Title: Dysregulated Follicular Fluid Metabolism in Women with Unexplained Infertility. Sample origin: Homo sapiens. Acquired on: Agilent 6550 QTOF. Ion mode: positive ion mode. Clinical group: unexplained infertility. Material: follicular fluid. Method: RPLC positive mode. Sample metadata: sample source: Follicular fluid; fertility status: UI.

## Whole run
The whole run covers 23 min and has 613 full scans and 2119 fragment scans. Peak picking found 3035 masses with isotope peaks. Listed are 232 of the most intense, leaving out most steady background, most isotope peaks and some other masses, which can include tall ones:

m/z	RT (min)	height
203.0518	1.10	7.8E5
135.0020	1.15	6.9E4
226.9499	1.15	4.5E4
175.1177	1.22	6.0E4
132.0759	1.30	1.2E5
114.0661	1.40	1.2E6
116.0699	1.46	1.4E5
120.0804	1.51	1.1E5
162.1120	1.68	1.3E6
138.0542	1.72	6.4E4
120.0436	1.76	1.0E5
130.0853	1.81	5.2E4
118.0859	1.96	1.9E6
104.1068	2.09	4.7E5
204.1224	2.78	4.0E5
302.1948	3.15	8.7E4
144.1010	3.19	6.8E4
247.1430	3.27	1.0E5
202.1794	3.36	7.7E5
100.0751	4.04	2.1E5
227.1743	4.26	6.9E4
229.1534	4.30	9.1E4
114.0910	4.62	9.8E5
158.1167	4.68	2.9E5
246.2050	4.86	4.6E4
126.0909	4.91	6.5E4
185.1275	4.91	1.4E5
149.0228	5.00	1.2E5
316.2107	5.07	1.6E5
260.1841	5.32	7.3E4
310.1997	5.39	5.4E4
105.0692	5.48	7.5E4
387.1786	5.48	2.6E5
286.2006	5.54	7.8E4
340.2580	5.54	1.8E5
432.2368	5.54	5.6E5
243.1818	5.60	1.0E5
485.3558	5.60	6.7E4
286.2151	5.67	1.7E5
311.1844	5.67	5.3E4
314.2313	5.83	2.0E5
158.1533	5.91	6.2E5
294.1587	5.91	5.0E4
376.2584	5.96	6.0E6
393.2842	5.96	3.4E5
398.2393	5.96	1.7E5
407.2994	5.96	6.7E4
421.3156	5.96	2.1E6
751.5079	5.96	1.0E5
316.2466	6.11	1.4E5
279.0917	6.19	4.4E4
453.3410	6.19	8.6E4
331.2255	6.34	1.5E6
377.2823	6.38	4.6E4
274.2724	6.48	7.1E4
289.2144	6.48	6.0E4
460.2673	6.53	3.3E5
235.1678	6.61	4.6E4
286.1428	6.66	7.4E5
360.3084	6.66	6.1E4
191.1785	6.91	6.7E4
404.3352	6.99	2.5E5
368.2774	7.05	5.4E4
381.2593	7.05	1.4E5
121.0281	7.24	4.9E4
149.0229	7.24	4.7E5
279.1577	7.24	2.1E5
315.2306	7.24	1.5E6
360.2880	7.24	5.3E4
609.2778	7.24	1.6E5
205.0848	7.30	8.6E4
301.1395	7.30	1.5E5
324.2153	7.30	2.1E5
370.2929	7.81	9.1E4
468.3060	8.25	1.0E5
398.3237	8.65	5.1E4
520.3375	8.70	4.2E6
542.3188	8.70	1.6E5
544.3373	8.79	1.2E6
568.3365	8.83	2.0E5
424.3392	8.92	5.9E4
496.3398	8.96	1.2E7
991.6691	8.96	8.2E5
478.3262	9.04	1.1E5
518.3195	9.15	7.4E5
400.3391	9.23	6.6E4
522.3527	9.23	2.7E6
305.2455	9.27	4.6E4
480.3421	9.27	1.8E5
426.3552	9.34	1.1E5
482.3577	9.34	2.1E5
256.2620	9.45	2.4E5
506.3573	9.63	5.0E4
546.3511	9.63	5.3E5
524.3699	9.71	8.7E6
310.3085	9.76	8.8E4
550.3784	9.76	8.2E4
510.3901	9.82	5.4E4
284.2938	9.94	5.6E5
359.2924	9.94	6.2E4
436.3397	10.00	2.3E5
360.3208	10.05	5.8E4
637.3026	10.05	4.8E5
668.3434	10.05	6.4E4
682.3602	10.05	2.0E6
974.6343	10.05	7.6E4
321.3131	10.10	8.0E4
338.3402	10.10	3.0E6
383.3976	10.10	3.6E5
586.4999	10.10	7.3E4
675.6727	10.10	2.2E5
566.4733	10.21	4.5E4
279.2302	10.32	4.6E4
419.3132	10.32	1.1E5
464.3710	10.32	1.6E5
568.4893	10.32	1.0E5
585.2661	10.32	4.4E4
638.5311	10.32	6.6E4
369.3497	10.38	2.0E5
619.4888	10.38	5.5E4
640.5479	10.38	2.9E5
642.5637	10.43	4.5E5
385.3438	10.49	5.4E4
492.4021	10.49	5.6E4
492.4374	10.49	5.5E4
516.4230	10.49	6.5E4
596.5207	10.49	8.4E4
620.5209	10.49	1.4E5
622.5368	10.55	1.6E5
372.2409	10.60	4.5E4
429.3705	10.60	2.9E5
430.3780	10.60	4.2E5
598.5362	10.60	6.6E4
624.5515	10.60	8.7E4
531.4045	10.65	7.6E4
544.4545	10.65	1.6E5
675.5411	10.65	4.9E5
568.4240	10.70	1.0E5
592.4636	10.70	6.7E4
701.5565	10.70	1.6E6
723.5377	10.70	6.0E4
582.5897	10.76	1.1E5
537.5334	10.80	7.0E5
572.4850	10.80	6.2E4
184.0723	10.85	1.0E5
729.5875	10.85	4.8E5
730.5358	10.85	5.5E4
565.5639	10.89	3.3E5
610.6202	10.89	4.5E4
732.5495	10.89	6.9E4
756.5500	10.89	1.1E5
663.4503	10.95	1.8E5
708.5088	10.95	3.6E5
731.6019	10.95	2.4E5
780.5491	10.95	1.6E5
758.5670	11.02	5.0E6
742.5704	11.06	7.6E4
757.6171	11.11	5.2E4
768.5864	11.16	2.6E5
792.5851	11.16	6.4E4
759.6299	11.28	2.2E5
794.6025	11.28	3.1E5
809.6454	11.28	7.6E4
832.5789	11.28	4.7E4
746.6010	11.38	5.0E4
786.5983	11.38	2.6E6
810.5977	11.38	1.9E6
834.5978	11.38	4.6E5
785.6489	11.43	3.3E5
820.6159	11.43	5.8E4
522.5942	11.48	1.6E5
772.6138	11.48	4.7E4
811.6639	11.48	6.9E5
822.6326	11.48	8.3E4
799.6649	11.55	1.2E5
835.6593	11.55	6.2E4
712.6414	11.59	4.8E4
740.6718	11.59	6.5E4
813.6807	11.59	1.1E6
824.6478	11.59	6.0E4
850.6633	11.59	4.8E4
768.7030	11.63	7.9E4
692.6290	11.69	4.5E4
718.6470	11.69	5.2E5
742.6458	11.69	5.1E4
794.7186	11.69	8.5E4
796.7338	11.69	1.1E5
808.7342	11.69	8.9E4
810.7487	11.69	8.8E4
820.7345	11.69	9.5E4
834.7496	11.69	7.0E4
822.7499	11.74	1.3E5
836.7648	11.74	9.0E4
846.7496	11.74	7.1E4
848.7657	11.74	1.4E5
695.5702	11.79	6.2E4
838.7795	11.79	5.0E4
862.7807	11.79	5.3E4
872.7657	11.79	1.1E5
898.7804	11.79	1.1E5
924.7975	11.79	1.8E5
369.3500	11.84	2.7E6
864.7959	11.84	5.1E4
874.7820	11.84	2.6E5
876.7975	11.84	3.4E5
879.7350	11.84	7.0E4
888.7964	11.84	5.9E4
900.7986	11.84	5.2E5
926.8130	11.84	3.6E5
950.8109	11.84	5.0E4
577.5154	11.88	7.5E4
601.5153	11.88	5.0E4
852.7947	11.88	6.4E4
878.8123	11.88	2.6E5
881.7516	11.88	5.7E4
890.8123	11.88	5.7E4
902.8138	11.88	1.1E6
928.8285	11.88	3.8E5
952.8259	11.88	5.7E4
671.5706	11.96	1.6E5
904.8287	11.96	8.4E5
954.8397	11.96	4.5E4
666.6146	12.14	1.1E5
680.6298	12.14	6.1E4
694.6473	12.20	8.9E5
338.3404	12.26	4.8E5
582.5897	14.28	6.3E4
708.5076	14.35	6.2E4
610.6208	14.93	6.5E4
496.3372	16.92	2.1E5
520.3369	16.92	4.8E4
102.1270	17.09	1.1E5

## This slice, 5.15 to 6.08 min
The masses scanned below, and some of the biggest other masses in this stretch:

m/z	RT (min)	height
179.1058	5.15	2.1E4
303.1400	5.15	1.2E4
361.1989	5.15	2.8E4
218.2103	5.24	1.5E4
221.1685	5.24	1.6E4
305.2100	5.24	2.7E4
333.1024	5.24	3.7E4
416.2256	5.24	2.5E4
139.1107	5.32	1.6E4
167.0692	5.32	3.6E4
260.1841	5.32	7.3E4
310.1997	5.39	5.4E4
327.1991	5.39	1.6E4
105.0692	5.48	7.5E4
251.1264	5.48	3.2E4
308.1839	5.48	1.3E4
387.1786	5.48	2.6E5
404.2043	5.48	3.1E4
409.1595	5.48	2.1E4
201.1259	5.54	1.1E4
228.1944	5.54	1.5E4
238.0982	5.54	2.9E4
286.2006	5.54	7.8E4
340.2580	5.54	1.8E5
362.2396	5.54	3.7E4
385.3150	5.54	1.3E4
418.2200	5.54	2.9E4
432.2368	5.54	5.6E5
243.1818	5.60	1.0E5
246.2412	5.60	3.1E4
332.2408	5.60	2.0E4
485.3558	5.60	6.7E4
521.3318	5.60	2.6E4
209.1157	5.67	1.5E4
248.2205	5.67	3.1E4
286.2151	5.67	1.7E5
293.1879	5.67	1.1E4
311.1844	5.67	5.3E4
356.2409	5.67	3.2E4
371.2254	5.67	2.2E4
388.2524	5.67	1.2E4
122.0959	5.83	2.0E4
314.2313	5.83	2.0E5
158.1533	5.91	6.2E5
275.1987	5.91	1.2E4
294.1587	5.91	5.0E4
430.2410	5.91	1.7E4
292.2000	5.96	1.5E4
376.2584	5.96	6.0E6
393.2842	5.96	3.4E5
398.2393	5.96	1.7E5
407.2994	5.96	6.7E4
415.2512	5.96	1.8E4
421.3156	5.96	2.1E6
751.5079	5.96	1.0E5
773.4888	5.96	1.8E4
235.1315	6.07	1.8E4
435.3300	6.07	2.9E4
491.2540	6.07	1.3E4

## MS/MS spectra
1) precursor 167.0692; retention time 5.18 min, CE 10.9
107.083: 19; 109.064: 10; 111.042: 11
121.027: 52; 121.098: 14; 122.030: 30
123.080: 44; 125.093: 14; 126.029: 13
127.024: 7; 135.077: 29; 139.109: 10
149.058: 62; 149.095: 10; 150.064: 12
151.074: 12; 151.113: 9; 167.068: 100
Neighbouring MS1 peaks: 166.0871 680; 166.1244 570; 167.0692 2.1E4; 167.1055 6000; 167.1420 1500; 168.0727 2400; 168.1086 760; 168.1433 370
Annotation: Ion formula C9H11O3+; adduct and structure open. May be an in-source fragment.

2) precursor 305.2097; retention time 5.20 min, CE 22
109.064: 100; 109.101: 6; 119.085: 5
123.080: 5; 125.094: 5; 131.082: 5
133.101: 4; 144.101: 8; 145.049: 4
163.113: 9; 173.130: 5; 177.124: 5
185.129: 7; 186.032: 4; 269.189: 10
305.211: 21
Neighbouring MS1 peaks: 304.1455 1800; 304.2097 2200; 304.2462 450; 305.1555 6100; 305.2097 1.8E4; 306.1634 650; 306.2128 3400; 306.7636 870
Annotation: Ion formula C19H29O3+; adduct and structure open. (p = 0.98). Likely class: Steroids and steroid derivatives.
Peak assignments: m/z 109.064 C7H9O+; m/z 109.101 C8H13+; m/z 119.085 C9H11+; m/z 123.080 C8H11O+; m/z 133.101 C10H13+; m/z 173.130 C13H17+; m/z 269.189 C19H25O+ (loss of 2 H2O); m/z 305.211 C19H29O3+ (precursor)
Possible structures for C19H28O3 [M+H]+ (probability): 11beta,17beta-dihydroxyandrost-4-ene-3-one, CC12CCC(=O)C=C1CCC1C2C(O)CC2(C)C(O)CCC12, p=0.24; 16beta,17beta-Dihydroxy-16-methylestr-4-en-3-one, CC1(O)CC2C3CCC4=CC(=O)CCC4C3CCC2(C)C1O, p=0.08; CCC12CC(O)C3C4CCC(=O)C=C4CCC3C1CCC2O, p=0.08; CC12CCC(=O)C=C1CCC1C2CCC2(C)C1CCC2(O)O, p=0.05; something else, p=0.55

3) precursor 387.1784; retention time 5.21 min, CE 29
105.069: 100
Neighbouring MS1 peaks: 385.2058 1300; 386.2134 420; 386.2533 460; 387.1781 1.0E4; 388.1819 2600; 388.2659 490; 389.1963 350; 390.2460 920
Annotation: Tentatively Cc1ccc(C2OC3COC(c4ccc(C)cc4)OC3C(C(O)CO)O2)cc1 or a related isomer (C22H26O6, [M+H]+). (p = 0.52).
Peak assignments: m/z 105.069 C8H9+
Possible structures for C22H26O6 [M+H]+ (probability): Cc1ccc(C2OC3COC(c4ccc(C)cc4)OC3C(C(O)CO)O2)cc1, p=0.48; Cc1ccc(C2OCC(C3OC(c4ccc(C)cc4)OC3C(O)CO)O2)cc1, p=0.05; Cc1ccc(C2OCC(C(O)C(O)C3COC(c4ccc(C)cc4)O3)O2)cc1, p=0.04; something else, p=0.43

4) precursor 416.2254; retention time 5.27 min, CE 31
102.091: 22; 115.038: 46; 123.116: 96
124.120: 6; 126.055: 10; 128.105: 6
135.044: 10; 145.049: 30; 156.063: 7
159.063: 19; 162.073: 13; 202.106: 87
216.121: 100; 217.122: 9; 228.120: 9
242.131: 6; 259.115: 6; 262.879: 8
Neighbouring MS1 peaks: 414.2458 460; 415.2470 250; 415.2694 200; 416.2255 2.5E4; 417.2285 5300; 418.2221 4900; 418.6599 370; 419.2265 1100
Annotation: Ion C20H34NO8+, likely [M+H]+ of C20H33NO8; structure open. (p = 0.90).
Peak assignments: m/z 102.091 C5H12NO+; m/z 115.038 C5H7O3+; m/z 123.116 C9H15+; m/z 126.055 C6H8NO2+; m/z 128.105 C7H14NO+; m/z 135.044 C8H7O2+; m/z 145.049 C6H9O4+; m/z 202.106 C9H16NO4+; m/z 259.115 C12H19O6+
Possible structures for C20H33NO8 [M+H]+ (probability): COC(=O)CCC(=O)OC1CC(C)(C)N(CCOC(=O)CCC(=O)O)C(C)(C)C1 (in silico), p=0.21; something else, p=0.79

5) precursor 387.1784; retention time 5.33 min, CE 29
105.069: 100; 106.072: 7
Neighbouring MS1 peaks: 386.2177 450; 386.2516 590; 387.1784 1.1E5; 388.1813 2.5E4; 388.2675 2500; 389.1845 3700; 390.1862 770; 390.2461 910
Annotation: Tentatively Cc1ccc(C2OC3COC(c4ccc(C)cc4)OC3C(C(O)CO)O2)cc1 or a related isomer (C22H26O6, [M+H]+). (p = 0.52).
Peak assignments: m/z 105.069 C8H9+
Possible structures for C22H26O6 [M+H]+ (probability): Cc1ccc(C2OC3COC(c4ccc(C)cc4)OC3C(C(O)CO)O2)cc1, p=0.48; Cc1ccc(C2OCC(C3OC(c4ccc(C)cc4)OC3C(O)CO)O2)cc1, p=0.05; Cc1ccc(C2OCC(C(O)C(O)C3COC(c4ccc(C)cc4)O3)O2)cc1, p=0.04; something else, p=0.43

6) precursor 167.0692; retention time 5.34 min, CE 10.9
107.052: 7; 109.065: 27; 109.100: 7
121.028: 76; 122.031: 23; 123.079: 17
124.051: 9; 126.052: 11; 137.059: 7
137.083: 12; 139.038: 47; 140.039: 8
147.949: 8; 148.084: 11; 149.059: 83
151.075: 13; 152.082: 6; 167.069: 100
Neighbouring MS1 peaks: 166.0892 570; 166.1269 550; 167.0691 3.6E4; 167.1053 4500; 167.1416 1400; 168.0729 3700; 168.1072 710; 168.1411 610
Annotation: Ion C9H11O3+, likely [M+H]+ of C9H10O3; structure open. (p = 0.82).
Peak assignments: m/z 109.065 C7H9O+ (loss of C2H2O2); m/z 121.028 C7H5O2+ (loss of C2H6O); m/z 123.079 C8H11O+ (loss of CO2); m/z 124.051 C7H8O2+•; m/z 137.059 C8H9O2+ (loss of CH2O); m/z 139.038 C7H7O3+ (loss of C2H4); m/z 149.059 C9H9O2+ (loss of H2O); m/z 167.069 C9H11O3+ (precursor)
Possible structures for C9H10O3 [M+H]+ (probability): 4,4a,5,7-tetrahydro-3H-isochromene-1,6-dione, O=C1CC=C2C(=O)OCCC2C1, p=0.08; 2-ethoxy-6-methylcyclohexa-2,5-diene-1,4-dione, CCOC1=CC(=O)C=C(C)C1=O, p=0.06; something else, p=0.86

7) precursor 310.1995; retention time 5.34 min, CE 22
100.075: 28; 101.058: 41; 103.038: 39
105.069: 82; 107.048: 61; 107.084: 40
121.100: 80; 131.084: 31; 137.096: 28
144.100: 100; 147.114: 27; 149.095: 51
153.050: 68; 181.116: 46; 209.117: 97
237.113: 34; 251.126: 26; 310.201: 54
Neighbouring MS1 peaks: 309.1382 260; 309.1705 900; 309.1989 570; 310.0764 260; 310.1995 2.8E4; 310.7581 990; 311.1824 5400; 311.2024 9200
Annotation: Tentatively the lipid CAR 10:3 (C17H27NO4, [M+H]+). (p = 0.57).
Peak assignments: m/z 100.075 C5H10NO+; m/z 101.058 C5H9O2+; m/z 103.038 C4H7O3+; m/z 105.069 C8H9+; m/z 107.048 C7H7O+; m/z 121.100 C9H13+; m/z 131.084 C10H11+; m/z 137.096 C9H13O+; m/z 144.100 C7H14NO2+; m/z 149.095 C10H13O+; m/z 209.117 C12H17O3+; m/z 251.126 C14H19O4+ (loss of C3H9N); m/z 310.201 C17H28NO4+ (precursor)

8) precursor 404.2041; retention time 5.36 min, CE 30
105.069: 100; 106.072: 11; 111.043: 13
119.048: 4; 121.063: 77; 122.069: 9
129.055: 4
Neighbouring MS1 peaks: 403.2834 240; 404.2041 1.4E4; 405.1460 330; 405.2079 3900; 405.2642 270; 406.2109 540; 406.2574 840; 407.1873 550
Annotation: Elutes with scan 3, and the two masses fit one molecule, C22H26O6, as [M+H]+ there and [M+NH4]+ here. The ion is then C22H30NO6+.
Peak assignments: m/z 105.069 C8H9+; m/z 111.043 C6H7O2+; m/z 119.048 C8H7O+; m/z 121.063 C8H9O+
Possible structures for C22H26O6 [M+NH4]+ (probability): Cc1ccc(C2OC3COC(c4ccc(C)cc4)OC3C(C(O)CO)O2)cc1, p=0.47; Cc1ccc(C2OCC(C(O)C(O)C3COC(c4ccc(C)cc4)O3)O2)cc1, p=0.09; Cc1ccccc1C1OC2COC(c3ccccc3C)OC2C(C(O)CO)O1, p=0.04; Cc1ccc(C2OCC(C3OC(c4ccc(C)cc4)OC3C(O)CO)O2)cc1, p=0.03; something else, p=0.37

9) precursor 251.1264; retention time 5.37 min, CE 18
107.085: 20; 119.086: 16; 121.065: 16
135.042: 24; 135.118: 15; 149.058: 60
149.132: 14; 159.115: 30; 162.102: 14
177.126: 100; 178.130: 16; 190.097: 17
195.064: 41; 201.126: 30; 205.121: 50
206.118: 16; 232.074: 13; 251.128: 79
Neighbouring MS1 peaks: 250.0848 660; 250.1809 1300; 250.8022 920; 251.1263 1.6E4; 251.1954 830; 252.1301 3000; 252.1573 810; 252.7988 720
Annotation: Elutes with scan 7, which has this ion among its fragments, so it may be a piece formed before the scan. Going by this scan only: Ion C14H19O4+, likely [M+H]+ of C14H18O4; structure open. (p = 0.92).
Peak assignments: m/z 107.085 C8H11+; m/z 119.086 C9H11+; m/z 149.058 C9H9O2+; m/z 149.132 C11H17+; m/z 159.115 C12H15+ (loss of C2H4O4); m/z 162.102 C11H14O+•; m/z 177.126 C12H17O+ (loss of C2H2O3); m/z 190.097 C12H14O2+•; m/z 195.064 C10H11O4+ (loss of C4H8); m/z 205.121 C13H17O2+ (loss of CH2O2); m/z 251.128 C14H19O4+ (precursor)

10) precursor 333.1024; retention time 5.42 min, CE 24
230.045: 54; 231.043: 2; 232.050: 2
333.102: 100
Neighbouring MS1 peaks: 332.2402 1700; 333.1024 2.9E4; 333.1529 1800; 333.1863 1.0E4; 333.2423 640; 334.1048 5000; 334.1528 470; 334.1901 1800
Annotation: Formula candidates: C17H15F2N2O3+, score 0.13. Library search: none.

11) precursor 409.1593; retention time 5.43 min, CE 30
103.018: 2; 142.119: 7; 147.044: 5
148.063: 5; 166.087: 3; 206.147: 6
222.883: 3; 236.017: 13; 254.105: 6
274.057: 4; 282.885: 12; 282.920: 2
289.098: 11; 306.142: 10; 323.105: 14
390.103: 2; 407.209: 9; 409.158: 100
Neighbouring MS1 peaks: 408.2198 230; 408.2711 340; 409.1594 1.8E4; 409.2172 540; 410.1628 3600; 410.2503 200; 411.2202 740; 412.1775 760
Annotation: This mass peaks at the same time as that of scan 3, and the two masses fit one molecule, C22H26O6, as [M+H]+ there and [M+Na]+ here. So this ion is probably C22H26NaO6+.

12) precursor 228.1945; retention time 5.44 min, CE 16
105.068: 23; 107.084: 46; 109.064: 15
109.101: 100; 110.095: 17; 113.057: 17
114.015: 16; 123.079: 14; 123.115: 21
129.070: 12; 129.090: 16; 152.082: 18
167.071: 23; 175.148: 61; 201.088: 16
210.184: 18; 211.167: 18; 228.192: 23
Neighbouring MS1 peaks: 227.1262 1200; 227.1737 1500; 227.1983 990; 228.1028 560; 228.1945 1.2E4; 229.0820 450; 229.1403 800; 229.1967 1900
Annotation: Tentative composition C13H26NO2+. This spectrum alone may not be enough to confirm it.

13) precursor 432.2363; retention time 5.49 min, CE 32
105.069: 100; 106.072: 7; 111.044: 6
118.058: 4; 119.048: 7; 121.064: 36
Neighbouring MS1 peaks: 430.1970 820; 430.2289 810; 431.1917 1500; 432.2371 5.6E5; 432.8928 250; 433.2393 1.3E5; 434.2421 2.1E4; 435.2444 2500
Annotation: Ion C24H34NO6+, likely [M+NH4]+ of C24H30O6; structure open. (p = 0.99).
Peak assignments: m/z 105.069 C8H9+; m/z 111.044 C6H7O2+; m/z 119.048 C8H7O+; m/z 121.064 C8H9O+

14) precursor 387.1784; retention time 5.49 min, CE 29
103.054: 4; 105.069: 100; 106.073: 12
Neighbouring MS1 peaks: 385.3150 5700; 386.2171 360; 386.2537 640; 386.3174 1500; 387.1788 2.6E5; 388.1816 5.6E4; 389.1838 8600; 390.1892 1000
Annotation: Tentatively Cc1ccc(C2OC3COC(c4ccc(C)cc4)OC3C(C(O)CO)O2)cc1 or a related isomer (C22H26O6, [M+H]+). (p = 0.52).
Peak assignments: m/z 103.054 C8H7+; m/z 105.069 C8H9+
Possible structures for C22H26O6 [M+H]+ (probability): Cc1ccc(C2OC3COC(c4ccc(C)cc4)OC3C(C(O)CO)O2)cc1, p=0.48; Cc1ccc(C2OCC(C3OC(c4ccc(C)cc4)OC3C(O)CO)O2)cc1, p=0.05; Cc1ccc(C2OCC(C(O)C(O)C3COC(c4ccc(C)cc4)O3)O2)cc1, p=0.04; something else, p=0.43

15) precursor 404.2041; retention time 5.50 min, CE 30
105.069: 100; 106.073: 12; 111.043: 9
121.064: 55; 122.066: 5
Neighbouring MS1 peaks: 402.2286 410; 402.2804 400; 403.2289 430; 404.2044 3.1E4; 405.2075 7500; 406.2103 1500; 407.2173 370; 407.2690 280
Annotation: This mass peaks at the same time as that of scan 3, and the two masses fit one molecule, C22H26O6, as [M+H]+ there and [M+NH4]+ here. So this ion is probably C22H30NO6+.
Peak assignments: m/z 105.069 C8H9+; m/z 111.043 C6H7O2+; m/z 121.064 C8H9O+
Possible structures for C22H26O6 [M+NH4]+ (probability): Cc1ccc(C2OC3COC(c4ccc(C)cc4)OC3C(C(O)CO)O2)cc1, p=0.47; Cc1ccc(C2OCC(C(O)C(O)C3COC(c4ccc(C)cc4)O3)O2)cc1, p=0.09; Cc1ccccc1C1OC2COC(c3ccccc3C)OC2C(C(O)CO)O1, p=0.04; Cc1ccc(C2OCC(C3OC(c4ccc(C)cc4)OC3C(O)CO)O2)cc1, p=0.03; something else, p=0.37

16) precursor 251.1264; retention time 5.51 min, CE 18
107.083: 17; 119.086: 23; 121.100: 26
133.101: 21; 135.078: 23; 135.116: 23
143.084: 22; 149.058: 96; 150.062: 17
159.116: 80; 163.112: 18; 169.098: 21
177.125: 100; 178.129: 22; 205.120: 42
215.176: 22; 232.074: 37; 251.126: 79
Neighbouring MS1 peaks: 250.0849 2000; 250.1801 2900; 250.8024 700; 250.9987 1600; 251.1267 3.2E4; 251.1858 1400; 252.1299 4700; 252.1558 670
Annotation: Appears at about the same time as scan 7, which has this ion among its fragments, so it may be a piece formed before the scan. Going by this scan only: Ion formula C14H19O4+; adduct and structure open. A better scan would help confirm this.

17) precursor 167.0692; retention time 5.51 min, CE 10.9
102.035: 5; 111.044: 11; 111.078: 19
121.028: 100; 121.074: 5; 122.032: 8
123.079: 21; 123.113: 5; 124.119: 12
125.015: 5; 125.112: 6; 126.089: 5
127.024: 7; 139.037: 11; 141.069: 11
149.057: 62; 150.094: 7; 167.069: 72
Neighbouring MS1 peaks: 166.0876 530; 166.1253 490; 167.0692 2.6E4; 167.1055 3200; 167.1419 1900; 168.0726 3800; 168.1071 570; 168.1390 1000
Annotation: Ion C9H11O3+, likely [M+H]+ of C9H10O3; structure open. A better scan would help confirm this. (p = 0.77).
Peak assignments: m/z 111.044 C6H7O2+ (loss of C3H4O); m/z 121.028 C7H5O2+ (loss of C2H6O); m/z 123.079 C8H11O+ (loss of CO2); m/z 167.069 C9H11O3+ (precursor)
Possible structures for C9H10O3 [M+H]+ (probability): 4,4a,5,7-tetrahydro-3H-isochromene-1,6-dione, O=C1CC=C2C(=O)OCCC2C1, p=0.07; 2-ethoxy-6-methylcyclohexa-2,5-diene-1,4-dione, CCOC1=CC(=O)C=C(C)C1=O, p=0.05; something else, p=0.88

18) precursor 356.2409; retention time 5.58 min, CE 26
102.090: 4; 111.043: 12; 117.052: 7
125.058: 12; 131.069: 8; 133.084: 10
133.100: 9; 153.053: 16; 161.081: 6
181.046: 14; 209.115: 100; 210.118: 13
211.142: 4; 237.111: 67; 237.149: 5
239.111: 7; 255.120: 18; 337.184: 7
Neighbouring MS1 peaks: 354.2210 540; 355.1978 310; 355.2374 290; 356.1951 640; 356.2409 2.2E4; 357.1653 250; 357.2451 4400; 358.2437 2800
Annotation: Tentative composition C19H34NO5+. This spectrum alone may not be enough to confirm it. Some main peaks are unassigned, so the spectrum may be mixed.

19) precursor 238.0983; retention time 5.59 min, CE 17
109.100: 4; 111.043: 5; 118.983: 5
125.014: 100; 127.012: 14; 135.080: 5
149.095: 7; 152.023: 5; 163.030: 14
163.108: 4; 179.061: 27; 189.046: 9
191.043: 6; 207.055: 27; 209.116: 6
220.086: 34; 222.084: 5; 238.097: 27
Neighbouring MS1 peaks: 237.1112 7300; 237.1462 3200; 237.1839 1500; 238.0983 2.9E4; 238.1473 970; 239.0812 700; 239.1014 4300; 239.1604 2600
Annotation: C13H16ClNO, seen as [M+H]+; assigned to Ketamine, CNC1(c2ccccc2Cl)CCCCC1=O. (p = 0.91). Likely class: Benzene and substituted derivatives.
Peak assignments: m/z 109.100 C8H13+; m/z 125.014 C7H6Cl+ chlorobenzyl; m/z 135.080 C9H11O+; m/z 149.095 C10H13O+ (loss of C3H4ClN); m/z 163.030 C10H8Cl+ (loss of C3H9NO); m/z 179.061 C11H12Cl+ (loss of C2H5NO); m/z 189.046 C12H10Cl+; m/z 207.055 C12H12ClO+ (loss of CH5N); m/z 220.086 C13H15ClN+ (loss of H2O); m/z 238.097 C13H17ClNO+ (precursor)
Possible structures for C13H16ClNO [M+H]+ (probability): Ketamine, CNC1(c2ccccc2Cl)CCCCC1=O, p=0.91; something else, p=0.09

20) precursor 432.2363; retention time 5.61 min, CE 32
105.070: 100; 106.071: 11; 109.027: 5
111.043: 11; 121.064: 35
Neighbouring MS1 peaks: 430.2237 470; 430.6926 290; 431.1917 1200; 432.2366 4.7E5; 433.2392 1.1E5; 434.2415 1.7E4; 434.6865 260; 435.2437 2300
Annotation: Ion C24H34NO6+, likely [M+NH4]+ of C24H30O6; structure open. (p = 0.98).
Peak assignments: m/z 105.070 C8H9+; m/z 111.043 C6H7O2+; m/z 121.064 C8H9O+

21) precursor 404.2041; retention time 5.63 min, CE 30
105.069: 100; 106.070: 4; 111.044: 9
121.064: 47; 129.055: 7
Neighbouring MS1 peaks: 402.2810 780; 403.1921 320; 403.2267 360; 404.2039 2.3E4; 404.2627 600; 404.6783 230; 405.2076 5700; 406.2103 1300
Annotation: This mass peaks at the same time as that of scan 3, and together they fit one molecule, C22H26O6, as [M+H]+ there and [M+NH4]+ here. That would make the ion C22H30NO6+.
Peak assignments: m/z 105.069 C8H9+; m/z 111.044 C6H7O2+; m/z 121.064 C8H9O+; m/z 129.055 C6H9O3+
Possible structures for C22H26O6 [M+NH4]+ (probability): Cc1ccc(C2OC3COC(c4ccc(C)cc4)OC3C(C(O)CO)O2)cc1, p=0.47; Cc1ccc(C2OCC(C(O)C(O)C3COC(c4ccc(C)cc4)O3)O2)cc1, p=0.09; Cc1ccccc1C1OC2COC(c3ccccc3C)OC2C(C(O)CO)O1, p=0.04; Cc1ccc(C2OCC(C3OC(c4ccc(C)cc4)OC3C(O)CO)O2)cc1, p=0.03; something else, p=0.37

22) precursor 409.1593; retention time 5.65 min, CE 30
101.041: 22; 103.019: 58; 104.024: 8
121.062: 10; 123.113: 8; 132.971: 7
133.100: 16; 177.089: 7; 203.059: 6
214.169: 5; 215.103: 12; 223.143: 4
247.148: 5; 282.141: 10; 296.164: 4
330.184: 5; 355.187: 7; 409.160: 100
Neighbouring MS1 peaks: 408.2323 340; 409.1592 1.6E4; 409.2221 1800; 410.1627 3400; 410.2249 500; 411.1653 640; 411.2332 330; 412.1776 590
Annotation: This mass peaks at the same time as that of scan 3, and together they fit one molecule, C22H26O6, as [M+H]+ there and [M+Na]+ here. The ion is then C22H26NaO6+.

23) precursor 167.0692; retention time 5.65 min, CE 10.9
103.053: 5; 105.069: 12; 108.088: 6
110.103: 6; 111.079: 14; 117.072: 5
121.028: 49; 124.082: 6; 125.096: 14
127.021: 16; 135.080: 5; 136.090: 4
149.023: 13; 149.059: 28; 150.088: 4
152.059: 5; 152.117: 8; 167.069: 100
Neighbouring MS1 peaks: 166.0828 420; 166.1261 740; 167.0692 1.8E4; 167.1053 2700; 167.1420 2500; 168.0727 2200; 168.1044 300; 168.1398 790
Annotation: Ion formula C9H11O3+; adduct and structure open. (p = 0.92).
Peak assignments: m/z 103.053 C8H7+ (loss of CH2O2 + H2O); m/z 105.069 C8H9+ (loss of CH2O3); m/z 111.079 C7H11O+ (loss of C2O2); m/z 121.028 C7H5O2+ (loss of C2H6O); m/z 149.059 C9H9O2+ (loss of H2O); m/z 167.069 C9H11O3+ (precursor)
Possible structures for C9H10O3 [M+H]+ (probability): 8-hydroxy-3,4,4a,5-tetrahydroisochromen-1-one, O=C1OCCC2CC=CC(O)=C12, p=0.26; Ethyl salicylate, CCOC(=O)c1ccccc1O, p=0.09; 4,4a,5,7-tetrahydro-3H-isochromene-1,6-dione, O=C1CC=C2C(=O)OCCC2C1, p=0.06; something else, p=0.59

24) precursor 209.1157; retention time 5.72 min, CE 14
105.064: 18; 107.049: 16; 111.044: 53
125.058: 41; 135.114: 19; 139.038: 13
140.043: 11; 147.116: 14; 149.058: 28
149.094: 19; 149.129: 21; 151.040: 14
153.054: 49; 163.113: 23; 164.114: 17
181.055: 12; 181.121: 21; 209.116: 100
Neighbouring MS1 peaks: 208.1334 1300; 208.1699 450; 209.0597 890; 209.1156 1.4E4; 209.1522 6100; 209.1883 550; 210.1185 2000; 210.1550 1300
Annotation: Ion formula C12H17O3+; adduct and structure open.

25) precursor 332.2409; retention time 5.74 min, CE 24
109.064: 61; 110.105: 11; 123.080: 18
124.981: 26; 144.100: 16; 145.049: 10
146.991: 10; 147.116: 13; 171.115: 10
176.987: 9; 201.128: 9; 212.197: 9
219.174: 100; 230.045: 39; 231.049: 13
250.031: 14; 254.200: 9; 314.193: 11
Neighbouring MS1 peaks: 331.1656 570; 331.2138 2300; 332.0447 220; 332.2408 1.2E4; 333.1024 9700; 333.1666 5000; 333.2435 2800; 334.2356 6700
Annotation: Fragments with one fitting formula: 147.116 C11H15+, 145.049 C6H9O4+, 123.080 C8H11O+, 109.064 C7H9O+. No formula scored well. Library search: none.

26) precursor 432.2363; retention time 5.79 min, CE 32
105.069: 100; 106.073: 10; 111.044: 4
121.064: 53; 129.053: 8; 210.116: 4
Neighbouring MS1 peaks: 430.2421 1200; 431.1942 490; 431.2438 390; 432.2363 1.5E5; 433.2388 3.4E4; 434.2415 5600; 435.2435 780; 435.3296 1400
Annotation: Ion C24H34NO6+, likely [M+NH4]+ of C24H30O6; structure open. (p = 0.99).
Peak assignments: m/z 105.069 C8H9+; m/z 111.044 C6H7O2+; m/z 121.064 C8H9O+; m/z 129.053 C6H9O3+

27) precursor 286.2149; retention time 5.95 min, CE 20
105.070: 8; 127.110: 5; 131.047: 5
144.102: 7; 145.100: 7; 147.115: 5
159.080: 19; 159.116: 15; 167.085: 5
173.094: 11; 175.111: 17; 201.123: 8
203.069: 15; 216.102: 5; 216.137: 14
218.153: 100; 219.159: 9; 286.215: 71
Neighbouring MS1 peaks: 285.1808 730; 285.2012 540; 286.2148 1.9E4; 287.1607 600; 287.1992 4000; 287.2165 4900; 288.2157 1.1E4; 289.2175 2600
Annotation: Ion formula C19H28NO+; adduct and structure open. (p = 0.94).
Peak assignments: m/z 105.070 C8H9+; m/z 127.110 C8H15O+; m/z 145.100 C11H13+; m/z 147.115 C11H15+; m/z 159.080 C11H11O+; m/z 159.116 C12H15+; m/z 175.111 C12H15O+; m/z 216.137 C14H18NO+ (loss of C5H10); m/z 218.153 C14H20NO+ (loss of C5H8); m/z 286.215 C19H28NO+ (precursor)
Possible structures for C19H27NO [M+H]+ (probability): Pentazocine, CC(C)=CCN1CCC2(C)c3cc(O)ccc3CC1C2C, p=0.34; CC=C(C)CN1CCC2(C)c3cc(O)ccc3CC1C2C, p=0.10; CC(C)=CCN1C2CCCC(c3cccc(O)c3)(C2)C1C, p=0.07; C=CCCCN1CCC2(C)c3cc(O)ccc3CC1C2C, p=0.03; something else, p=0.46

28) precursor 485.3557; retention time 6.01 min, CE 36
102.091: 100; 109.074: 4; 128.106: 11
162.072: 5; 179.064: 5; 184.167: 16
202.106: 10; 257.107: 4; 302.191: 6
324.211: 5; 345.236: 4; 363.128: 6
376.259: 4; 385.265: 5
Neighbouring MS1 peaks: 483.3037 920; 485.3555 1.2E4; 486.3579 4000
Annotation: Tentative composition C26H49N2O6+. (p = 0.84).
Peak assignments: m/z 102.091 C5H12NO+; m/z 128.106 C7H14NO+; m/z 179.064 C5H11N2O5+; m/z 202.106 C9H16NO4+; m/z 345.236 C17H33N2O5+

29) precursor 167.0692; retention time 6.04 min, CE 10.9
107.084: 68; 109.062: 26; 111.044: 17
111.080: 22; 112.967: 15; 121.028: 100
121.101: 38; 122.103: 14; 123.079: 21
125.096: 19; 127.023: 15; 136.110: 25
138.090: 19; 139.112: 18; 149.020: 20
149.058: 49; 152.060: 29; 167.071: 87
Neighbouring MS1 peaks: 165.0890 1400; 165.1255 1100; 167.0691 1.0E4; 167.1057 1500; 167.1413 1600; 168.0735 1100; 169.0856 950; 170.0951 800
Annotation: Ion formula C9H11O3+; adduct and structure open.

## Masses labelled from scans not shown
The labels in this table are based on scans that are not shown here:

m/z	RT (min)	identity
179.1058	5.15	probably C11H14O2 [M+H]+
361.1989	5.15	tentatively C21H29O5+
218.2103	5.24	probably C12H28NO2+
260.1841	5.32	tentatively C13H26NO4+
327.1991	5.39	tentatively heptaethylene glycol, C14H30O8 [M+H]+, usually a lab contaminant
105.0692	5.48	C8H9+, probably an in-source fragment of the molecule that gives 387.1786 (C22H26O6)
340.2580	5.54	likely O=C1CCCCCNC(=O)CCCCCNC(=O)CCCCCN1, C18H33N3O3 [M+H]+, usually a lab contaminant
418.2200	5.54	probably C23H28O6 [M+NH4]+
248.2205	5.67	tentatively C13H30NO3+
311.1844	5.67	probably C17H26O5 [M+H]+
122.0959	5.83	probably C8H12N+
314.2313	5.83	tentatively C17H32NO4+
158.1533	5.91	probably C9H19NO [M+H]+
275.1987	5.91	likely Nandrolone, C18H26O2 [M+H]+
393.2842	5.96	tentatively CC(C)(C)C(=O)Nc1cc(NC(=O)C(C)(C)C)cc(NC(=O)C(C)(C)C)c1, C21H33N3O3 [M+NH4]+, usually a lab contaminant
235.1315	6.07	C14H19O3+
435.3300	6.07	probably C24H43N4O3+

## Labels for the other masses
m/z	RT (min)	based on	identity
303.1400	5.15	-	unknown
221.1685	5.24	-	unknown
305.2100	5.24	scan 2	C19H29O3+
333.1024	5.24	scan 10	unknown
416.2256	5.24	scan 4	probably C20H33NO8 [M+H]+
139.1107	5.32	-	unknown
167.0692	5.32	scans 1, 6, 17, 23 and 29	probably C9H10O3 [M+H]+
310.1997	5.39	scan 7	tentatively CAR 10:3, C17H27NO4 [M+H]+
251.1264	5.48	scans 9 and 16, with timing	C14H19O4+, probably an in-source fragment of the molecule that gives 310.1997 (tentatively CAR 10:3)
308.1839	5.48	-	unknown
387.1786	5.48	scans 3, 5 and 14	tentatively Cc1ccc(C2OC3COC(c4ccc(C)cc4)OC3C(C(O)CO)O2)cc1 or an isomer, C22H26O6 [M+H]+
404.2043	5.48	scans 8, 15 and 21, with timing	probably [M+NH4]+ of the molecule that gives 387.1786 (C22H26O6)
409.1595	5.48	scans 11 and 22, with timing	probably [M+Na]+ of the molecule that gives 387.1786 (C22H26O6)
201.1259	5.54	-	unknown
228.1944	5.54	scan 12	tentatively C13H26NO2+
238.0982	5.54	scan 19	Ketamine, C13H16ClNO [M+H]+
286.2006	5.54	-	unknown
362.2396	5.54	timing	probably [M+Na]+ of the molecule that gives 340.2580 (likely O=C1CCCCCNC(=O)CCCCCNC(=O)CCCCCN1), usually a lab contaminant
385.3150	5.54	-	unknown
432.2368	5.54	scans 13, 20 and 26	probably C24H30O6 [M+NH4]+
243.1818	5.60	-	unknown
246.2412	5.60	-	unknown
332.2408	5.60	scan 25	unknown
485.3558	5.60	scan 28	tentatively C26H49N2O6+
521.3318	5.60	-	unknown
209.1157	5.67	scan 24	probably C12H17O3+
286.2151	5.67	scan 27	C19H28NO+
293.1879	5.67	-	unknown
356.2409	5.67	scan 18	tentatively C19H34NO5+ (the spectrum may be mixed)
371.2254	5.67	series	probably an ethoxylated polymer, in a series 44.026 Da apart in neutral mass
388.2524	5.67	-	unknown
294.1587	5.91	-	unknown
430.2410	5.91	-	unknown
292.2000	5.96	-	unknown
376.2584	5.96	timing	probably [M+H]+ of the molecule that gives 393.2842 (C21H33N3O3), usually a lab contaminant
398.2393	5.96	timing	probably [M+Na]+ of the molecule that gives 393.2842 (C21H33N3O3), usually a lab contaminant
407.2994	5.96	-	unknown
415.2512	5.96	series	probably an ethoxylated polymer, in a series 44.026 Da apart in neutral mass
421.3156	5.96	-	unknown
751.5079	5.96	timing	probably [2M+H]+ of the molecule that gives 393.2842 (C21H33N3O3), usually a lab contaminant
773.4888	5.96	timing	probably [2M+Na]+ of the molecule that gives 393.2842 (C21H33N3O3), usually a lab contaminant
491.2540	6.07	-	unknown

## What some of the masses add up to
- At 5.39 min, 2 masses probably come from one molecule, tentatively CAR 10:3 (C17H27NO4): 310.1997 [M+H]+ and 251.1264 fragment.
- At 5.48 min, 4 masses probably come from one molecule, tentatively Cc1ccc(C2OC3COC(c4ccc(C)cc4)OC3C(C(O)CO)O2)cc1 or an isomer (C22H26O6): 387.1786 [M+H]+, 409.1595 [M+Na]+, 404.2043 [M+NH4]+ and 105.0692 fragment.
- At 5.54 min, 2 masses probably come from one molecule, likely O=C1CCCCCNC(=O)CCCCCNC(=O)CCCCCN1 (C18H33N3O3), usually a lab contaminant: 340.2580 [M+H]+ and 362.2396 [M+Na]+.
- At 5.96 min, 5 masses probably come from one molecule, tentatively CC(C)(C)C(=O)Nc1cc(NC(=O)C(C)(C)C)cc(NC(=O)C(C)(C)C)c1 (C21H33N3O3), usually a lab contaminant: 393.2842 [M+NH4]+, 376.2584 [M+H]+, 398.2393 [M+Na]+, 751.5079 [2M+H]+ and 773.4888 [2M+Na]+.